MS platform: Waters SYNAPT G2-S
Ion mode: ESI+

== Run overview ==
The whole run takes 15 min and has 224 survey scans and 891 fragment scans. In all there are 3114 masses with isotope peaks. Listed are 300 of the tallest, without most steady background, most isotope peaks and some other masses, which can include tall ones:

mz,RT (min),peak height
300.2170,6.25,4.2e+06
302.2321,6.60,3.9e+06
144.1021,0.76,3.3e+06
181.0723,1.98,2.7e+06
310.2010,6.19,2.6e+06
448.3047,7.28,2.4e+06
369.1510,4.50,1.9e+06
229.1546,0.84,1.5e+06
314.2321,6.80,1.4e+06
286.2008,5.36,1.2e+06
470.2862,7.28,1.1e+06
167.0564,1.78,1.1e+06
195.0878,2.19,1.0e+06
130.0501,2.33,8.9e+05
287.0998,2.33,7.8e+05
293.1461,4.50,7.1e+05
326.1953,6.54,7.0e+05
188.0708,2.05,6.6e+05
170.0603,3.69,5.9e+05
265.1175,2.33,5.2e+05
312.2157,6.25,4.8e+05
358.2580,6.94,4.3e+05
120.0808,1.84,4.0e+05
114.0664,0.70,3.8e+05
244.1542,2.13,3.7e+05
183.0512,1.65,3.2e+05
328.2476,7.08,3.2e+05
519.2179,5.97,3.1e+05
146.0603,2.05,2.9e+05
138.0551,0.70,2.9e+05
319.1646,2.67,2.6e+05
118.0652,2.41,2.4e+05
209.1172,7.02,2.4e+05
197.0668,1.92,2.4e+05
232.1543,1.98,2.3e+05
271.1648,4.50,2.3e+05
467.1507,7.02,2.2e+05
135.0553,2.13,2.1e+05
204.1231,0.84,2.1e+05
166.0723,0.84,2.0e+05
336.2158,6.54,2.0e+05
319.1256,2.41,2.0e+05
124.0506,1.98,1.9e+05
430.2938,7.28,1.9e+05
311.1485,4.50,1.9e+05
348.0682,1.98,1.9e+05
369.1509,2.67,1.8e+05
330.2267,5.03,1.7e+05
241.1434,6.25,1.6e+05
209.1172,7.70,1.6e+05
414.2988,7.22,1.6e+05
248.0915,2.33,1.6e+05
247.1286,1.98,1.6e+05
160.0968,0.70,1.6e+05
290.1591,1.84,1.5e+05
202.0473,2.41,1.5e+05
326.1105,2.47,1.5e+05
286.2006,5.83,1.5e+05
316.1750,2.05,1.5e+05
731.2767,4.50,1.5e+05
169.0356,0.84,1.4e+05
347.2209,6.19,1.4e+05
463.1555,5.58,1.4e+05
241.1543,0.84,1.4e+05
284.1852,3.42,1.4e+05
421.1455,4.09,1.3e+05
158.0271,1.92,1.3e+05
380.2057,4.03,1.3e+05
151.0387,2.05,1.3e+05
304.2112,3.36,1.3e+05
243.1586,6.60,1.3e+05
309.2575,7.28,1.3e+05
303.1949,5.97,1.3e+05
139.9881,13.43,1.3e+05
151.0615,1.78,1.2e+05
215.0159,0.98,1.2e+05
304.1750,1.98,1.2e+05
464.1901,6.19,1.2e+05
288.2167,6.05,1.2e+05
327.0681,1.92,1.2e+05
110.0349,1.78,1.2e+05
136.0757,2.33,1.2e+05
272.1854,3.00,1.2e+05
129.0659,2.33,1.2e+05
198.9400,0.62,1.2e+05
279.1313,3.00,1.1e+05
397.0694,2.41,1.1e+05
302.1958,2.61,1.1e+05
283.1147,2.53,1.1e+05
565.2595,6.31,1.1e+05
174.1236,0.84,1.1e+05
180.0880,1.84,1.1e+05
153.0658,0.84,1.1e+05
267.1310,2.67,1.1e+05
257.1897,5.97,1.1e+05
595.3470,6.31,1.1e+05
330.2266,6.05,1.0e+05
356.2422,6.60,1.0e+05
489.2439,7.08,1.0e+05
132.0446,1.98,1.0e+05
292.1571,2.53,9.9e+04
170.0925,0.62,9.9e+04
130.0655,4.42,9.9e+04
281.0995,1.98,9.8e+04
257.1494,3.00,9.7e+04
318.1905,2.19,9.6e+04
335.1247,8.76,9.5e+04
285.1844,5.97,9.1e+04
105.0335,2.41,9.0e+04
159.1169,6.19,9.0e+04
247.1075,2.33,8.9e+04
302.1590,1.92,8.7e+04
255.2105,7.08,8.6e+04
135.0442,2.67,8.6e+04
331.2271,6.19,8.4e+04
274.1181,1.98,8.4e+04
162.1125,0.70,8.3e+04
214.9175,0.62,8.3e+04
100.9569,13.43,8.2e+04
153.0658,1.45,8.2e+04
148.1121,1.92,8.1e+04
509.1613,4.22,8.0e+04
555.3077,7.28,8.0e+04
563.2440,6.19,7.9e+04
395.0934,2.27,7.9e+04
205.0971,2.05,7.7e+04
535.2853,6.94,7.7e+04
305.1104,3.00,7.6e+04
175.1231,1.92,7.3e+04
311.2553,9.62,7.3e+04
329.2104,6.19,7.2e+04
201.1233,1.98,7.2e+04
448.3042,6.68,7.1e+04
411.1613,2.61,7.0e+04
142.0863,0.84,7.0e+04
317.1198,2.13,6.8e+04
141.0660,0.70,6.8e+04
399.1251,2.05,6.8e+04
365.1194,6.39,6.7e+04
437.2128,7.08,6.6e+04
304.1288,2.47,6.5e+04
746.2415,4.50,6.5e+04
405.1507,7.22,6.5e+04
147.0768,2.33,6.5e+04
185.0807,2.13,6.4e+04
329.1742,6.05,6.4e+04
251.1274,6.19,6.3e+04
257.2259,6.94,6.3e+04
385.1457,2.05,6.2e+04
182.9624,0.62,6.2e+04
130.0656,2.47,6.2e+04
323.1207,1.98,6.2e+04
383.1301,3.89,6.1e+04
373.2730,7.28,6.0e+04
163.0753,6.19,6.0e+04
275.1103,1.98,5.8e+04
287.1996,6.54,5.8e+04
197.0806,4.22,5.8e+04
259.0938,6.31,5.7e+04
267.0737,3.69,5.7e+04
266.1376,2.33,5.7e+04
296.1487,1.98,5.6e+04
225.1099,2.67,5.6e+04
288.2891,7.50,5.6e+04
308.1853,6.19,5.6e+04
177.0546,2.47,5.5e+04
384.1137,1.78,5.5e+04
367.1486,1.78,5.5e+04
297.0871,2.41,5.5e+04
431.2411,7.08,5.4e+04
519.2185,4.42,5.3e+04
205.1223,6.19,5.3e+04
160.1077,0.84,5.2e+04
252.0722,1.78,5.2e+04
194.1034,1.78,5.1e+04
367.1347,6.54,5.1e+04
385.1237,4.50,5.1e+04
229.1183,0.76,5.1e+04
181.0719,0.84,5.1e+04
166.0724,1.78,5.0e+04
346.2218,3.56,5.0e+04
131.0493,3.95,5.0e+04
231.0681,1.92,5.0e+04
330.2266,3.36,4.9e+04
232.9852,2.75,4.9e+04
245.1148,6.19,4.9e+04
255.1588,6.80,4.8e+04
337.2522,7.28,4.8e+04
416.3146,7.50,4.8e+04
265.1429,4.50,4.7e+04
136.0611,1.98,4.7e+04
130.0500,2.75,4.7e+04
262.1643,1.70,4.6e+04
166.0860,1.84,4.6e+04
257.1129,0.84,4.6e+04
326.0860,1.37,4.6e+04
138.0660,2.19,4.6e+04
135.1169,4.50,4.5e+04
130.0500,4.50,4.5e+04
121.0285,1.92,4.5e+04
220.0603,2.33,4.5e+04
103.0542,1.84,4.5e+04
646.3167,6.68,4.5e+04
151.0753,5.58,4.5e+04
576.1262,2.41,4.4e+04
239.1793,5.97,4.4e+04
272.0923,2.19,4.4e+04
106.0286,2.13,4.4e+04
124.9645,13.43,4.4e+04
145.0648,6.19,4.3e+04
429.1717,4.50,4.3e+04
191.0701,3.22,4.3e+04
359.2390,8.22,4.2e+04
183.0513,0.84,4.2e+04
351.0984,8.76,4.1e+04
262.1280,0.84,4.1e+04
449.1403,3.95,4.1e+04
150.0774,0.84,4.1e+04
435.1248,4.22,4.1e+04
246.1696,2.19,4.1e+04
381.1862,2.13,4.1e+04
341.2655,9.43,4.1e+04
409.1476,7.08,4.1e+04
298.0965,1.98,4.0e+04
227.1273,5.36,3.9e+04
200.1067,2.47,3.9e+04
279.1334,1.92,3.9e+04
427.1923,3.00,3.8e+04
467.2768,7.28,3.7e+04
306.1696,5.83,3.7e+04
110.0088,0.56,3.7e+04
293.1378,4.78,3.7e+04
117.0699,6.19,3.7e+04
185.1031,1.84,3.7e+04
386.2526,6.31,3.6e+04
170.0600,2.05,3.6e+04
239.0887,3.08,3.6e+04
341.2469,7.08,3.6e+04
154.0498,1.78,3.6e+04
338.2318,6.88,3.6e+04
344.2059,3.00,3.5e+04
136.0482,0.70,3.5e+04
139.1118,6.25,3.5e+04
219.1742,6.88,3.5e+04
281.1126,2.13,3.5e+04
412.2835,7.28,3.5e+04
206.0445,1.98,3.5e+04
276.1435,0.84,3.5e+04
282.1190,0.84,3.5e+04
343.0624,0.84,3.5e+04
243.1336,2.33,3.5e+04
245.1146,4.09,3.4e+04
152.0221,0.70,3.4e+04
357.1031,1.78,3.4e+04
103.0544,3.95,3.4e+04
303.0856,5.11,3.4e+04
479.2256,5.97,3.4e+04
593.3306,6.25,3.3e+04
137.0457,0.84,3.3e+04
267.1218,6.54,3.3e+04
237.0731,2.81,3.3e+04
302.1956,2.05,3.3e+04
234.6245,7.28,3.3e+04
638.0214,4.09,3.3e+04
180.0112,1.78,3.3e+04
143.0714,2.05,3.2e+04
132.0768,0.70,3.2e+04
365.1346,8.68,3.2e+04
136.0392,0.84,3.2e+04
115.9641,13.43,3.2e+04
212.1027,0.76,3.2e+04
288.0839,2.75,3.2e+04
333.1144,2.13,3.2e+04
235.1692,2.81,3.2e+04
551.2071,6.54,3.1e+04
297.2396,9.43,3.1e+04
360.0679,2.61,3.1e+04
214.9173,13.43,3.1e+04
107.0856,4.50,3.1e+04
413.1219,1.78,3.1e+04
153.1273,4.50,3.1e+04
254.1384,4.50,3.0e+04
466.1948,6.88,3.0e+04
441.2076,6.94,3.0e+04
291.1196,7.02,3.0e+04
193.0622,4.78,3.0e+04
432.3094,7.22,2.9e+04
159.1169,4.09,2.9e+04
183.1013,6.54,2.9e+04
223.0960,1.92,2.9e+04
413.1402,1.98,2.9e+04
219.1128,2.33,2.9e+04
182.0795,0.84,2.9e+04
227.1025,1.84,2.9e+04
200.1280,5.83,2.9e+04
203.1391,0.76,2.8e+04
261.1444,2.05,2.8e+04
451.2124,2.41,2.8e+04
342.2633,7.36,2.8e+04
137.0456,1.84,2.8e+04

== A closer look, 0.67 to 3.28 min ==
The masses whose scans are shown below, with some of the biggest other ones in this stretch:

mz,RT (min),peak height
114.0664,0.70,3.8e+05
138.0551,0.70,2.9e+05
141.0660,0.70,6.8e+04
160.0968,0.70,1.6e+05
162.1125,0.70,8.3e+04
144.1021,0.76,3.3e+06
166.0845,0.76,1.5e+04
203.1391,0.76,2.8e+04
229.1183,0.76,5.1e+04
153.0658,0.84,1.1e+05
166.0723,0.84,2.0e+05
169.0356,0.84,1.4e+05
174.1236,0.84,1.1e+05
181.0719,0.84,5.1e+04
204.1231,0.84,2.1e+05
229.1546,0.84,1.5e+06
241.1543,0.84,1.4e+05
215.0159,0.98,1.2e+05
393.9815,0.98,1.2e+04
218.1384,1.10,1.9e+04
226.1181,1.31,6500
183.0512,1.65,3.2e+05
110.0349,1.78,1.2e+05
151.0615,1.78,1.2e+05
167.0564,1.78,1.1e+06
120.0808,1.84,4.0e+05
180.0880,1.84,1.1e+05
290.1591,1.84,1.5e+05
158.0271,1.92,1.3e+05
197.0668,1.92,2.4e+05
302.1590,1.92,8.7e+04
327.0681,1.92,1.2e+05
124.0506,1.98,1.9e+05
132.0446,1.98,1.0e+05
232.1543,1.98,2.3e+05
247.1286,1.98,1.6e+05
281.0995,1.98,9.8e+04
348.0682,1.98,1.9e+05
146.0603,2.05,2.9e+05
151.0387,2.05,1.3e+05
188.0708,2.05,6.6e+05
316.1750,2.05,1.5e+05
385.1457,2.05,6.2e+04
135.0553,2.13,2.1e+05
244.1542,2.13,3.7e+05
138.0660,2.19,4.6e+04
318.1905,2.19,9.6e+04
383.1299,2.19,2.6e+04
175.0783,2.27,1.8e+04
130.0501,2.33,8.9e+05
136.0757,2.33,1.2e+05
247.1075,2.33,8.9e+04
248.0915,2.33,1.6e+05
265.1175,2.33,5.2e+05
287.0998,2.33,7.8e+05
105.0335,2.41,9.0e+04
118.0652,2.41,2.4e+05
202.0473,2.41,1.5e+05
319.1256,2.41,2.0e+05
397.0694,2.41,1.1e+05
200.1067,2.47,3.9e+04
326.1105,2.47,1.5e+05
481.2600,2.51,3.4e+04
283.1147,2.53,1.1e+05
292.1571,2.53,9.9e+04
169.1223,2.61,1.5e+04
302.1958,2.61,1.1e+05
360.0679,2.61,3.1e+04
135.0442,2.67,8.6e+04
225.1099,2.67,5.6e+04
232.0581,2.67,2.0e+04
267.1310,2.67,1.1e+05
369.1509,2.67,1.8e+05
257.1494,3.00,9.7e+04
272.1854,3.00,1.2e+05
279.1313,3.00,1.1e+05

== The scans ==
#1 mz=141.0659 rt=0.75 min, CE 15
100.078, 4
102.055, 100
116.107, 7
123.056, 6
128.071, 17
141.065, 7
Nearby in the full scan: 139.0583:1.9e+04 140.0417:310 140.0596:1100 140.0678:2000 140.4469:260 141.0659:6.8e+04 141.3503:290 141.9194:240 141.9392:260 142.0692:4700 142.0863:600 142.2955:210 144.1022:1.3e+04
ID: The ion is C6H9N2O2+. This scan alone may not settle the call. (p = 0.91).
Peaks:
  141.065: C6H9N2O2+ (precursor)
  123.056: C6H7N2O+ (loss of H2O)
  102.055: C4H8NO2+ (loss of C2HN)

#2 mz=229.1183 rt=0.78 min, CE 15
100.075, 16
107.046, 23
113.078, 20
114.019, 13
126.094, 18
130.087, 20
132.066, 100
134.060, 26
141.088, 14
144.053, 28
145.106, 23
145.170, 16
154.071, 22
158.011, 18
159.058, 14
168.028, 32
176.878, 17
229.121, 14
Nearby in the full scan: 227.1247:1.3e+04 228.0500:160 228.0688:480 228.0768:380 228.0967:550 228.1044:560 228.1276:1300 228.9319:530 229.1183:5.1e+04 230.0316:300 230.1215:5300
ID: Ion C10H17N2O4+, likely [M+H]+ of C10H16N2O4; structure open. This scan alone may not settle the call. (p = 0.79).
Peaks:
  229.121: C10H17N2O4+ (precursor)
  134.060: C8H8NO+
  132.066: C5H10NO3+ (loss of C5H7NO)
  130.087: C6H12NO2+ (loss of C4H5NO2)
  114.019: C4H4NO3+ (loss of C6H13NO)
  107.046: C2H7N2O3+ (loss of C8H10O)
  100.075: C5H10NO+ (loss of C5H7NO3)

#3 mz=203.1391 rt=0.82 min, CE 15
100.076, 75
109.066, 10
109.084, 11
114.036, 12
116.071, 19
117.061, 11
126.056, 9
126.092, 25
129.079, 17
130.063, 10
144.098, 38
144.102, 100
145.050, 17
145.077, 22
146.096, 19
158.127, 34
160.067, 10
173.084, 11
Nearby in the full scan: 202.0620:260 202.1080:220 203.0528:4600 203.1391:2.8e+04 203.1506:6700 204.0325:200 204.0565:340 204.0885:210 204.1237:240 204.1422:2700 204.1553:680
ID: Ion formula probably C9H19N2O3+. (p = 0.64).
Peaks:
  144.102: C7H14NO2+ (loss of C2H5NO)
  126.092: C7H12NO+ (loss of C2H7NO2)
  126.056: C6H8NO2+
  116.071: C5H10NO2+ (loss of C4H9NO)
  109.066: C7H9O+
  100.076: C5H10NO+ (loss of C4H9NO2)

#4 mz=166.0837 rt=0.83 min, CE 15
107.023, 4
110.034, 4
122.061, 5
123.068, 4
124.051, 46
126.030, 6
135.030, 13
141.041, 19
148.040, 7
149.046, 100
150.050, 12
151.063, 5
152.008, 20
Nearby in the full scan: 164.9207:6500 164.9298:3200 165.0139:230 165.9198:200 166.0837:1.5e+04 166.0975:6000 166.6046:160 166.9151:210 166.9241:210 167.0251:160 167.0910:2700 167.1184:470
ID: Probably not a sample metabolite as such: magnesium adduct ion, MgC8H14O2+. (p = 0.60)

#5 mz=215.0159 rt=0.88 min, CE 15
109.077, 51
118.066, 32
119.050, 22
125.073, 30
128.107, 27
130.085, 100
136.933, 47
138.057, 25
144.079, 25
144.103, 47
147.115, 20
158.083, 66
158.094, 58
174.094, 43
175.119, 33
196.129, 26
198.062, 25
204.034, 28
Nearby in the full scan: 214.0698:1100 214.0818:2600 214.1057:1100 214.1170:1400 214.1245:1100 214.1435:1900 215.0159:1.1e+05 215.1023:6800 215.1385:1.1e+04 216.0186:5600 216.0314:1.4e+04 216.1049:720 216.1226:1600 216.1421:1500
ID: No annotation.

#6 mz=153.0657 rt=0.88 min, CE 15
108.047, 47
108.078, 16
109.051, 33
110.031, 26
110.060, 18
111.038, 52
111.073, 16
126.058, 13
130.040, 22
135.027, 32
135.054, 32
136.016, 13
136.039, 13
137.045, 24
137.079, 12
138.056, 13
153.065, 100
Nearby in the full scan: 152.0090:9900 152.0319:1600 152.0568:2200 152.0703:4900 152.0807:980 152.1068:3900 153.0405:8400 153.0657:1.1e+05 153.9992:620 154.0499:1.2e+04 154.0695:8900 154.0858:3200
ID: Ion formula probably C7H9N2O2+. Much of the strong signal is not assigned to this ion.

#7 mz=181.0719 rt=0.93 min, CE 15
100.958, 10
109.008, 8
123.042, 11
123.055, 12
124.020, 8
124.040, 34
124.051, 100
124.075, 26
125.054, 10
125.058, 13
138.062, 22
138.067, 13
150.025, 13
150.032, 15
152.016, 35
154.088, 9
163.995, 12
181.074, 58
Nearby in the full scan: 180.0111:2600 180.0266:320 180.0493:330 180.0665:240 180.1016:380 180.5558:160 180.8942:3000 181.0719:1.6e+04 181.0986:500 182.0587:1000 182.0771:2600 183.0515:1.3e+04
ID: Neutral losses: HNCO to 138.067.

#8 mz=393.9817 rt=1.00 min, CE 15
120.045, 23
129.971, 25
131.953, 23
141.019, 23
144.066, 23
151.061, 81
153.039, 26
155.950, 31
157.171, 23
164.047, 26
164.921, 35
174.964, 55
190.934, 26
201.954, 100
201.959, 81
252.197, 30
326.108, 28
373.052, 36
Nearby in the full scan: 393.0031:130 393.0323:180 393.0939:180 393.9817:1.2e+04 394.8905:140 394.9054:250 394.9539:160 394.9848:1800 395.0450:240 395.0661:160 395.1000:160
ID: Fragments with one fitting formula: 157.171 C9H21N2+, 144.066 C6H10NO3+.

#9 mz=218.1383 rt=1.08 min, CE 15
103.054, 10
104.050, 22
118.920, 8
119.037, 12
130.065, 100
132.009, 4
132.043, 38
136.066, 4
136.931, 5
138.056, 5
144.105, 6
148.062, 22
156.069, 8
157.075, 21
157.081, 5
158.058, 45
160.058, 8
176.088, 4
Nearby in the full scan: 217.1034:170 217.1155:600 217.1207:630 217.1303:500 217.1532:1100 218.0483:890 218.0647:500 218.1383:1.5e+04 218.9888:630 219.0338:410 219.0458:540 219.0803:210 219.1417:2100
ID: No annotation.

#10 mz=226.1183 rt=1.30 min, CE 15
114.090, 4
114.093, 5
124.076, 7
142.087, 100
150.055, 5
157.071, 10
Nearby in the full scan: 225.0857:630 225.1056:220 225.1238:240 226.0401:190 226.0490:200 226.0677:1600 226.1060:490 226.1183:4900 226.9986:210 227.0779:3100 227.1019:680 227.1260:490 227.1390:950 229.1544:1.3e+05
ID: Ion formula probably C10H16N3O3+. (p = 0.59).
Peaks:
  150.055: C8H8NO2+ (loss of C2H8N2O)
  142.087: C7H12NO2+ (loss of C3H4N2O)
  124.076: C7H10NO+ (loss of C3H6N2O2)
  114.090: C6H12NO+ (loss of C4H4N2O2)

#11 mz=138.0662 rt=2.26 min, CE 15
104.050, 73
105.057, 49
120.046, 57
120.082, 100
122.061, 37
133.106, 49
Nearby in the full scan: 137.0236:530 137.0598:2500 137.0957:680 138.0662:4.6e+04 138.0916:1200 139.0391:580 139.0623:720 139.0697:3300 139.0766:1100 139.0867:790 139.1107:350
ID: Ion formula probably C6H8N3O+. Much of the strong signal is not assigned to this ion.

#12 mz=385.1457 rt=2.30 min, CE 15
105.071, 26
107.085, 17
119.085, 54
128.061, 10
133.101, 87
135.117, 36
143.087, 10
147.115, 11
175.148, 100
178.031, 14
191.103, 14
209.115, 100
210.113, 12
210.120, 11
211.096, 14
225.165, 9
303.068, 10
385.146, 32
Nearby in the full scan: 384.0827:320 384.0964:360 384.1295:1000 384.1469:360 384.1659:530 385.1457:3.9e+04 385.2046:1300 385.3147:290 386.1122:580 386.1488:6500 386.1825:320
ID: Ion formula probably C16H26NaO9+. (p = 0.51).
Peaks:
  385.146: C16H26NaO9+ (precursor)
  303.068: C10H16NaO9+ (loss of C6H10)
  209.115: C10H18NaO3+ (loss of C6H8O6)
  191.103: C10H16NaO2+ (loss of C6H10O7)
  175.148: C13H19+
  143.087: C11H11+
  135.117: C10H15+
  133.101: C10H13+
  119.085: C9H11+
  107.085: C8H11+
  105.071: C8H9+

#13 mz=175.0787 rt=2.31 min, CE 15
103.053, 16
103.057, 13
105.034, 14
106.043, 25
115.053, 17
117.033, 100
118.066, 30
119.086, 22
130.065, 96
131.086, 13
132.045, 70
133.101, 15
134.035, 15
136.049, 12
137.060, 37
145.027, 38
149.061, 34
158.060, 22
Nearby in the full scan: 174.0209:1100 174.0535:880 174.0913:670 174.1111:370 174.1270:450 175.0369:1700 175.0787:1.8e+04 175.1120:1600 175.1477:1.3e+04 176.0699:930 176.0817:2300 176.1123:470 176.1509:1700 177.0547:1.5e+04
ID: Unassigned. The spectrum may be mixed.

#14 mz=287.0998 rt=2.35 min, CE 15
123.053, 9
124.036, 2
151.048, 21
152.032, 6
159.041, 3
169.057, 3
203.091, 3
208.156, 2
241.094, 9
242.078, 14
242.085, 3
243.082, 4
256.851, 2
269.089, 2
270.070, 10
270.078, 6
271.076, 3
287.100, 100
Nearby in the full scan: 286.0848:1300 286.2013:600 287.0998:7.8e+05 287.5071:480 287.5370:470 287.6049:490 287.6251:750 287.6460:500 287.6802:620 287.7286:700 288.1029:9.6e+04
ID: [M+Na]+ of C13H16N2O4; a weak lead is Phenylacetylglutamine, NC(=O)CCC(NC(=O)Cc1ccccc1)C(=O)O or something close to it. (p = 0.52). Class: Carboxylic acids and derivatives.
Peaks:
  287.100: C13H16N2NaO4+ (precursor)
  269.089: C13H14N2NaO3+ (loss of H2O)
  242.078: C12H13NNaO3+ (loss of CH3NO)
  241.094: C12H14N2NaO2+ (loss of CH2O2)
  152.032: C5H7NNaO3+ (loss of C8H9NO)
  151.048: C5H8N2NaO2+ (loss of C8H8O2)
  124.036: C4H7NNaO2+ (loss of C9H9NO2)
  123.053: C4H8N2NaO+ (loss of C9H8O3)
Candidates for C13H16N2O4 [M+Na]+, with the chance of each:
  24% Phenylacetylglutamine, NC(=O)CCC(NC(=O)Cc1ccccc1)C(=O)O
  5% Phenylacetylisoglutamine, NC(=O)C(CCC(=O)O)NC(=O)Cc1ccccc1
  71% something else

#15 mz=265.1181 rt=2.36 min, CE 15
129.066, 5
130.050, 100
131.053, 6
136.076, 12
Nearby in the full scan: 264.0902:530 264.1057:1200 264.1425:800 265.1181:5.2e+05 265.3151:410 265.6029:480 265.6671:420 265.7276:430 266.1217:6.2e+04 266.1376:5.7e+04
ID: Comes out with scan 14, and the two masses fit one molecule, C13H16N2O4, as [M+Na]+ there and [M+H]+ here. Phenylacetylglutamine, NC(=O)CCC(NC(=O)Cc1ccccc1)C(=O)O; C13H16N2O4, [M+H]+. No standard was run. (p = 0.94). Class: Carboxylic acids and derivatives.
Peaks:
  136.076: C8H10NO+ (loss of C5H7NO3)
  130.050: C5H8NO3+ (loss of C8H9NO)
  129.066: C5H9N2O2+ (loss of C8H8O2)
Candidates for C13H16N2O4 [M+H]+, with the chance of each:
  94% Phenylacetylglutamine, NC(=O)CCC(NC(=O)Cc1ccccc1)C(=O)O
  6% something else

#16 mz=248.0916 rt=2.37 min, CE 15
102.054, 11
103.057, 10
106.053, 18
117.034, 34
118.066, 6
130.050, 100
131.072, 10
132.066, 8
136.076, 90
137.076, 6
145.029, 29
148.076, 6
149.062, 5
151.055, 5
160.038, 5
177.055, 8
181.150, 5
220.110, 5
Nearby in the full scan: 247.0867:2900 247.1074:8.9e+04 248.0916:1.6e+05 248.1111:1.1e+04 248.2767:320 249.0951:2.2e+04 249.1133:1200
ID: Ion formula probably C13H14NO4+. This scan alone may not settle the call. (p = 0.83).
Peaks:
  177.055: C10H9O3+ (loss of C3H5NO)
  160.038: C9H6NO2+ (loss of C4H8O2)
  151.055: C12H7+
  148.076: C9H10NO+ (loss of C4H4O3)
  145.029: C9H5O2+ (loss of C4H9NO2)
  136.076: C8H10NO+ (loss of C5H4O3)
  132.066: C5H10NO3+ (loss of C8H4O)
  130.050: C5H8NO3+ (loss of C8H6O)
  118.066: C8H8N+ (loss of C5H6O4)
  117.034: C8H5O+ (loss of C5H9NO3)
  102.054: C4H8NO2+ (loss of C9H6O2)
Candidates for C13H15NO5 [M+H-H2O]+, with the chance of each:
  29% N-Phenylacetylglutamic acid, O=C(O)CCC(NC(=O)Cc1ccccc1)C(=O)O
  71% something else

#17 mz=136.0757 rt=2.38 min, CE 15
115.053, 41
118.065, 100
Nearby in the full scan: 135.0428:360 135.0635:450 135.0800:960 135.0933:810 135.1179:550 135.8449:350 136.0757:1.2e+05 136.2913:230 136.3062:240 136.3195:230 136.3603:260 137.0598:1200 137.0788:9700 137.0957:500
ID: Comes out with scan 15, which has this ion among its fragments, so it may be a piece formed before the scan. Without that clue: The ion is C8H10NO+. This scan alone may not settle the call. (p = 0.93).
Peaks:
  118.065: C8H8N+ (loss of H2O)

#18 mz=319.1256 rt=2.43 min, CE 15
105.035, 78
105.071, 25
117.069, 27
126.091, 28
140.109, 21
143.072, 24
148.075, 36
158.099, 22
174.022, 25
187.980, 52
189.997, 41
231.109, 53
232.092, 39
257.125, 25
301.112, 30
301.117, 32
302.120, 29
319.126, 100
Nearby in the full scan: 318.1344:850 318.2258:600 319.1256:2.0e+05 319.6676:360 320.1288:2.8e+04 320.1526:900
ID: The ion is C14H20N2NaO5+. This scan alone may not settle the call.

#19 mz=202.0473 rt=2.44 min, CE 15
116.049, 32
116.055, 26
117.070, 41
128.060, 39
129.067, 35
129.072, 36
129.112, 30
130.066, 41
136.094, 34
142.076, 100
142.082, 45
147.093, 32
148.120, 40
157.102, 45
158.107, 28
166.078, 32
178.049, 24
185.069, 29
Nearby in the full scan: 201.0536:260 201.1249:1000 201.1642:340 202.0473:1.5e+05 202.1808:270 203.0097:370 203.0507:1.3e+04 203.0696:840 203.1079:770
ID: Ion formula probably C9H9NNaO3+. This ion alone may not settle the call. Much of the strong signal is not assigned to this ion.

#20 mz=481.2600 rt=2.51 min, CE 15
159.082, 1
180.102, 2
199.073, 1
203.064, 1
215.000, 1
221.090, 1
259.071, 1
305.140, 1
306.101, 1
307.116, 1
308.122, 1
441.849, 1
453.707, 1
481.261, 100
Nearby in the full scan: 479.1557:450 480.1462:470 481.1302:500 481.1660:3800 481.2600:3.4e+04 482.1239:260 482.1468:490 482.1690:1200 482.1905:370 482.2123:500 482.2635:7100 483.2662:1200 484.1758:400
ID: The ion is C20H42NaO11+. This ion alone may not settle the call.

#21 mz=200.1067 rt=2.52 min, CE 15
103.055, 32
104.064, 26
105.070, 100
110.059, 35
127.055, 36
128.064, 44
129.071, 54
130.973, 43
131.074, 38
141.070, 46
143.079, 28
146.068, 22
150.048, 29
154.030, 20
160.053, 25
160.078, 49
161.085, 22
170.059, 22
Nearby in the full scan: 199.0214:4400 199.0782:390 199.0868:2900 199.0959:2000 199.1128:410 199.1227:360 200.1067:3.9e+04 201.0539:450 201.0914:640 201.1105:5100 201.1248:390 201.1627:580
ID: Ion formula probably C13H14NO+. (p = 0.59).
Peaks:
  170.059: C11H8NO+ (loss of C2H6)
  141.070: C11H9+ (loss of C2H5NO)
  129.071: C10H9+ (loss of C3H5NO)
  127.055: C10H7+ (loss of C3H7NO)
  110.059: C6H8NO+ (loss of C7H6)
  105.070: C8H9+ (loss of C5H5NO)
  103.055: C8H7+ (loss of C5H7NO)

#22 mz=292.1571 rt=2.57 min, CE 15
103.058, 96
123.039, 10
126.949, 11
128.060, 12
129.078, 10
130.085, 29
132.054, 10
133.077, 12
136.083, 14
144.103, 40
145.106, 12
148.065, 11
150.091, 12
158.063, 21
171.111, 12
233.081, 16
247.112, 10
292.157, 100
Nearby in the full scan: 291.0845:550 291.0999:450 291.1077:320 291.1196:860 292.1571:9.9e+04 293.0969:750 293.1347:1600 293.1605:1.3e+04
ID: Fragments with one fitting formula: 144.103 C7H14NO2+. Ranked ion formulas (unconfirmed): C13H26NO4S+, score 0.23.

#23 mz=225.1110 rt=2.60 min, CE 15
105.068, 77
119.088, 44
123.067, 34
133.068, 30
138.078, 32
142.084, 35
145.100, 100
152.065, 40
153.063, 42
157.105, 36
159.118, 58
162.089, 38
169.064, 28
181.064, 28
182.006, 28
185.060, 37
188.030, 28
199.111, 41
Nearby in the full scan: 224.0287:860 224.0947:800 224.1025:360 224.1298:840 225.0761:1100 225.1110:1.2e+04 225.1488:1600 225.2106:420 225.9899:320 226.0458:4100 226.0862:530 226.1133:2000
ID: Unassigned.

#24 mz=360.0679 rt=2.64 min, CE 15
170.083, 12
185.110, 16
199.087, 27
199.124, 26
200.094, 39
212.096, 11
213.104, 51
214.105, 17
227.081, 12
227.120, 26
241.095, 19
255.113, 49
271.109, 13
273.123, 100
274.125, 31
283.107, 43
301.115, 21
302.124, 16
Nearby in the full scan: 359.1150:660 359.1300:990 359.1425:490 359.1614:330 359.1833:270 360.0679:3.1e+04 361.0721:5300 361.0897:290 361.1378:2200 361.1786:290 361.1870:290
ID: Reads as metal adduct ion. (p = 0.55)

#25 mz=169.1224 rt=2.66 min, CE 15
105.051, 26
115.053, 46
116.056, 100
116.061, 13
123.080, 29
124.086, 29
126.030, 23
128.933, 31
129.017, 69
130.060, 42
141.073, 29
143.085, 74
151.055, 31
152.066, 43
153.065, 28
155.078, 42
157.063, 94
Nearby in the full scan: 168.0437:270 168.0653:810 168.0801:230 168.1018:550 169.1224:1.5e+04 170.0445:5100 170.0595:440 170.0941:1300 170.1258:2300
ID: Ion formula probably C10H17O2+. This scan alone may not settle the call. Much of the strong signal is not assigned to this ion.

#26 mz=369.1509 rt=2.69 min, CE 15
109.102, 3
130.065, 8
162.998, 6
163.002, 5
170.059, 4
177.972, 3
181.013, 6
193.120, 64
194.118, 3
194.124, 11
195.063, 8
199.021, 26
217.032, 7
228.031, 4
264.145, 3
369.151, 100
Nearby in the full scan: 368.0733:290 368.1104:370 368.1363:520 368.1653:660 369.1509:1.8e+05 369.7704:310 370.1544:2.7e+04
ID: Ion formula probably C16H26NaO8+. (p = 0.59).
Peaks:
  369.151: C16H26NaO8+ (precursor)
  217.032: C6H10NaO7+ (loss of C10H16O)
  199.021: C6H8NaO6+ (loss of C10H18O2)
  195.063: C8H12NaO4+ (loss of C8H14O4)
  193.120: C10H18NaO2+ (loss of C6H8O6)
  181.013: C8H5O5+
  109.102: C8H13+

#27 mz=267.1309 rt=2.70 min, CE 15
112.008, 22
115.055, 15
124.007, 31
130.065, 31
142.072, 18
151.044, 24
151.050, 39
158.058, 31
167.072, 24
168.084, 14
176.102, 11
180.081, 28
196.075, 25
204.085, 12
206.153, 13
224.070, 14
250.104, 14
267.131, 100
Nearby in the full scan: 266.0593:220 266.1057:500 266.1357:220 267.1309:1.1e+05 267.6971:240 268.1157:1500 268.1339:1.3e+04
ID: Ion formula probably C11H20N2NaO4+. This scan alone may not settle the call. (p = 0.80).
Peaks:
  267.131: C11H20N2NaO4+ (precursor)
  250.104: C11H17NNaO4+ (loss of NH3)
  167.072: C9H11O3+
  130.065: C9H8N+
  115.055: C9H7+

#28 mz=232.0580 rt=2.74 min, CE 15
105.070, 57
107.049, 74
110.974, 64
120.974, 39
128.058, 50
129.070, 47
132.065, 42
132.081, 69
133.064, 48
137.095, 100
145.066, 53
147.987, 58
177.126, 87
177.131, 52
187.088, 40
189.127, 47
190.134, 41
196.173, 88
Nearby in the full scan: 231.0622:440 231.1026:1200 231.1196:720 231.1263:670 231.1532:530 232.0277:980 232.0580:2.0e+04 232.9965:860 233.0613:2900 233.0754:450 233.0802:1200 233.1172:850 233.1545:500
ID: Ion formula probably C10H11NNaO4+. This ion alone may not settle the call. Much of the strong signal is not assigned to this ion.

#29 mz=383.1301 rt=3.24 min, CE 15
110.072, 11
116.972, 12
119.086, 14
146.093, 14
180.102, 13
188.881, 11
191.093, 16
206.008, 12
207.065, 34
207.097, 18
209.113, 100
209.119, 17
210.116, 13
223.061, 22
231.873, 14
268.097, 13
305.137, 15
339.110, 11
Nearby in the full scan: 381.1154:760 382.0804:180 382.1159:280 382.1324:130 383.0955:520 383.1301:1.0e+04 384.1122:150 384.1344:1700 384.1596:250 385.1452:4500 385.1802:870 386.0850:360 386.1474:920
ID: Ion formula probably C16H24NaO9+. This spectrum alone may not be enough to confirm it. Much of the strong signal is not assigned to this ion.

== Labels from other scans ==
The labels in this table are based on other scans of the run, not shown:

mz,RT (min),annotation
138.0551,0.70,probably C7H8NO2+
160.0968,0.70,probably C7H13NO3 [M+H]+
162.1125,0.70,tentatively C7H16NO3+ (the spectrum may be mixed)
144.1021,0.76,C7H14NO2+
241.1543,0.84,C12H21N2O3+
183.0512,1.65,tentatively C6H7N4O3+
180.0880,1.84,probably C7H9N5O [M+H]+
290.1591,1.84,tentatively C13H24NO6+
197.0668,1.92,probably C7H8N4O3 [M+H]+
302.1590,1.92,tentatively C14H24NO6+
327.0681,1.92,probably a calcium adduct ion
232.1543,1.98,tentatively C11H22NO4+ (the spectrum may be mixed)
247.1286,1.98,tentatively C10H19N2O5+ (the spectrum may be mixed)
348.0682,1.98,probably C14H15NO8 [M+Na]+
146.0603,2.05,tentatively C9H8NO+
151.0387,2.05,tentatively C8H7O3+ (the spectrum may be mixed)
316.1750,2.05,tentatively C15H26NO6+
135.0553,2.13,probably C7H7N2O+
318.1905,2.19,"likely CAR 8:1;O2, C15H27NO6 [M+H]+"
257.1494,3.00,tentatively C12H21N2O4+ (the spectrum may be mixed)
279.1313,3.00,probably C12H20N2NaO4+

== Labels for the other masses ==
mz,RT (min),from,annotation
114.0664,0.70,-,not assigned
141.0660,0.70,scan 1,probably C6H9N2O2+
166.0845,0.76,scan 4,probably a magnesium adduct ion
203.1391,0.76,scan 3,tentatively C9H19N2O3+
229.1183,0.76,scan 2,probably C10H16N2O4 [M+H]+
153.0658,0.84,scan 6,tentatively C7H9N2O2+ (the spectrum may be mixed)
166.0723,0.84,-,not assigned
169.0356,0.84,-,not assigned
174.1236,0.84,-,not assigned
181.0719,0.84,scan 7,not assigned
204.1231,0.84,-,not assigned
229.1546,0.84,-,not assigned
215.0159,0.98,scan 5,not assigned
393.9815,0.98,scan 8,not assigned
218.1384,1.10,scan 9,not assigned
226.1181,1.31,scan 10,tentatively C10H16N3O3+
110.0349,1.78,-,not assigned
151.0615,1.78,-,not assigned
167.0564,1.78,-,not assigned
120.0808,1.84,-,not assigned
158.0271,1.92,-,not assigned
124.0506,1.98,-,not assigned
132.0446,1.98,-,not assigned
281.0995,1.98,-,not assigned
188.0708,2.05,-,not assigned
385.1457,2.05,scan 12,tentatively C16H26NaO9+
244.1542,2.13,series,"likely a PEG-type polymer or detergent, in a series 44.026 Da apart in neutral mass"
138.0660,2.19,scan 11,tentatively C6H8N3O+ (the spectrum may be mixed)
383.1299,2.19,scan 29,tentatively C16H24NaO9+ (the spectrum may be mixed)
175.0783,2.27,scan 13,not assigned
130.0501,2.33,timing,probably an in-source fragment of the molecule that gives 265.1175 (Phenylacetylglutamine)
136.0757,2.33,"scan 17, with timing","C8H10NO+, probably an in-source fragment of the molecule that gives 265.1175 (Phenylacetylglutamine)"
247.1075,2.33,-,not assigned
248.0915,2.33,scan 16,tentatively C13H14NO4+
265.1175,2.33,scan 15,"Phenylacetylglutamine, C13H16N2O4 [M+H]+"
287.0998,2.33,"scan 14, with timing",probably [M+Na]+ of the molecule that gives 265.1175 (Phenylacetylglutamine)
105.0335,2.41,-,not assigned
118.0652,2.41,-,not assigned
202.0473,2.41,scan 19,tentatively C9H9NNaO3+ (the spectrum may be mixed)
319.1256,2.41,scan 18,probably C14H20N2NaO5+
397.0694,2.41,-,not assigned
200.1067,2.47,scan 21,tentatively C13H14NO+
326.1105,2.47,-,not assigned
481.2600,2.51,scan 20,probably C20H42NaO11+
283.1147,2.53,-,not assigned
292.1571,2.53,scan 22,not assigned
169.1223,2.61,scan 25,tentatively C10H17O2+ (the spectrum may be mixed)
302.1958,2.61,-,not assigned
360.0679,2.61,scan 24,probably a metal adduct ion
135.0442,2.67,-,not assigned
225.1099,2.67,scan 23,not assigned
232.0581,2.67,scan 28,tentatively C10H11NNaO4+ (the spectrum may be mixed)
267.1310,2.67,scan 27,tentatively C11H20N2NaO4+
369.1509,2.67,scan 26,tentatively C16H26NaO8+
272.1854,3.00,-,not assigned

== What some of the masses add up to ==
- At 2.33 min, 4 masses probably come from one molecule, Phenylacetylglutamine (C13H16N2O4): 265.1175 [M+H]+, 287.0998 [M+Na]+, 130.0501 fragment and 136.0757 fragment.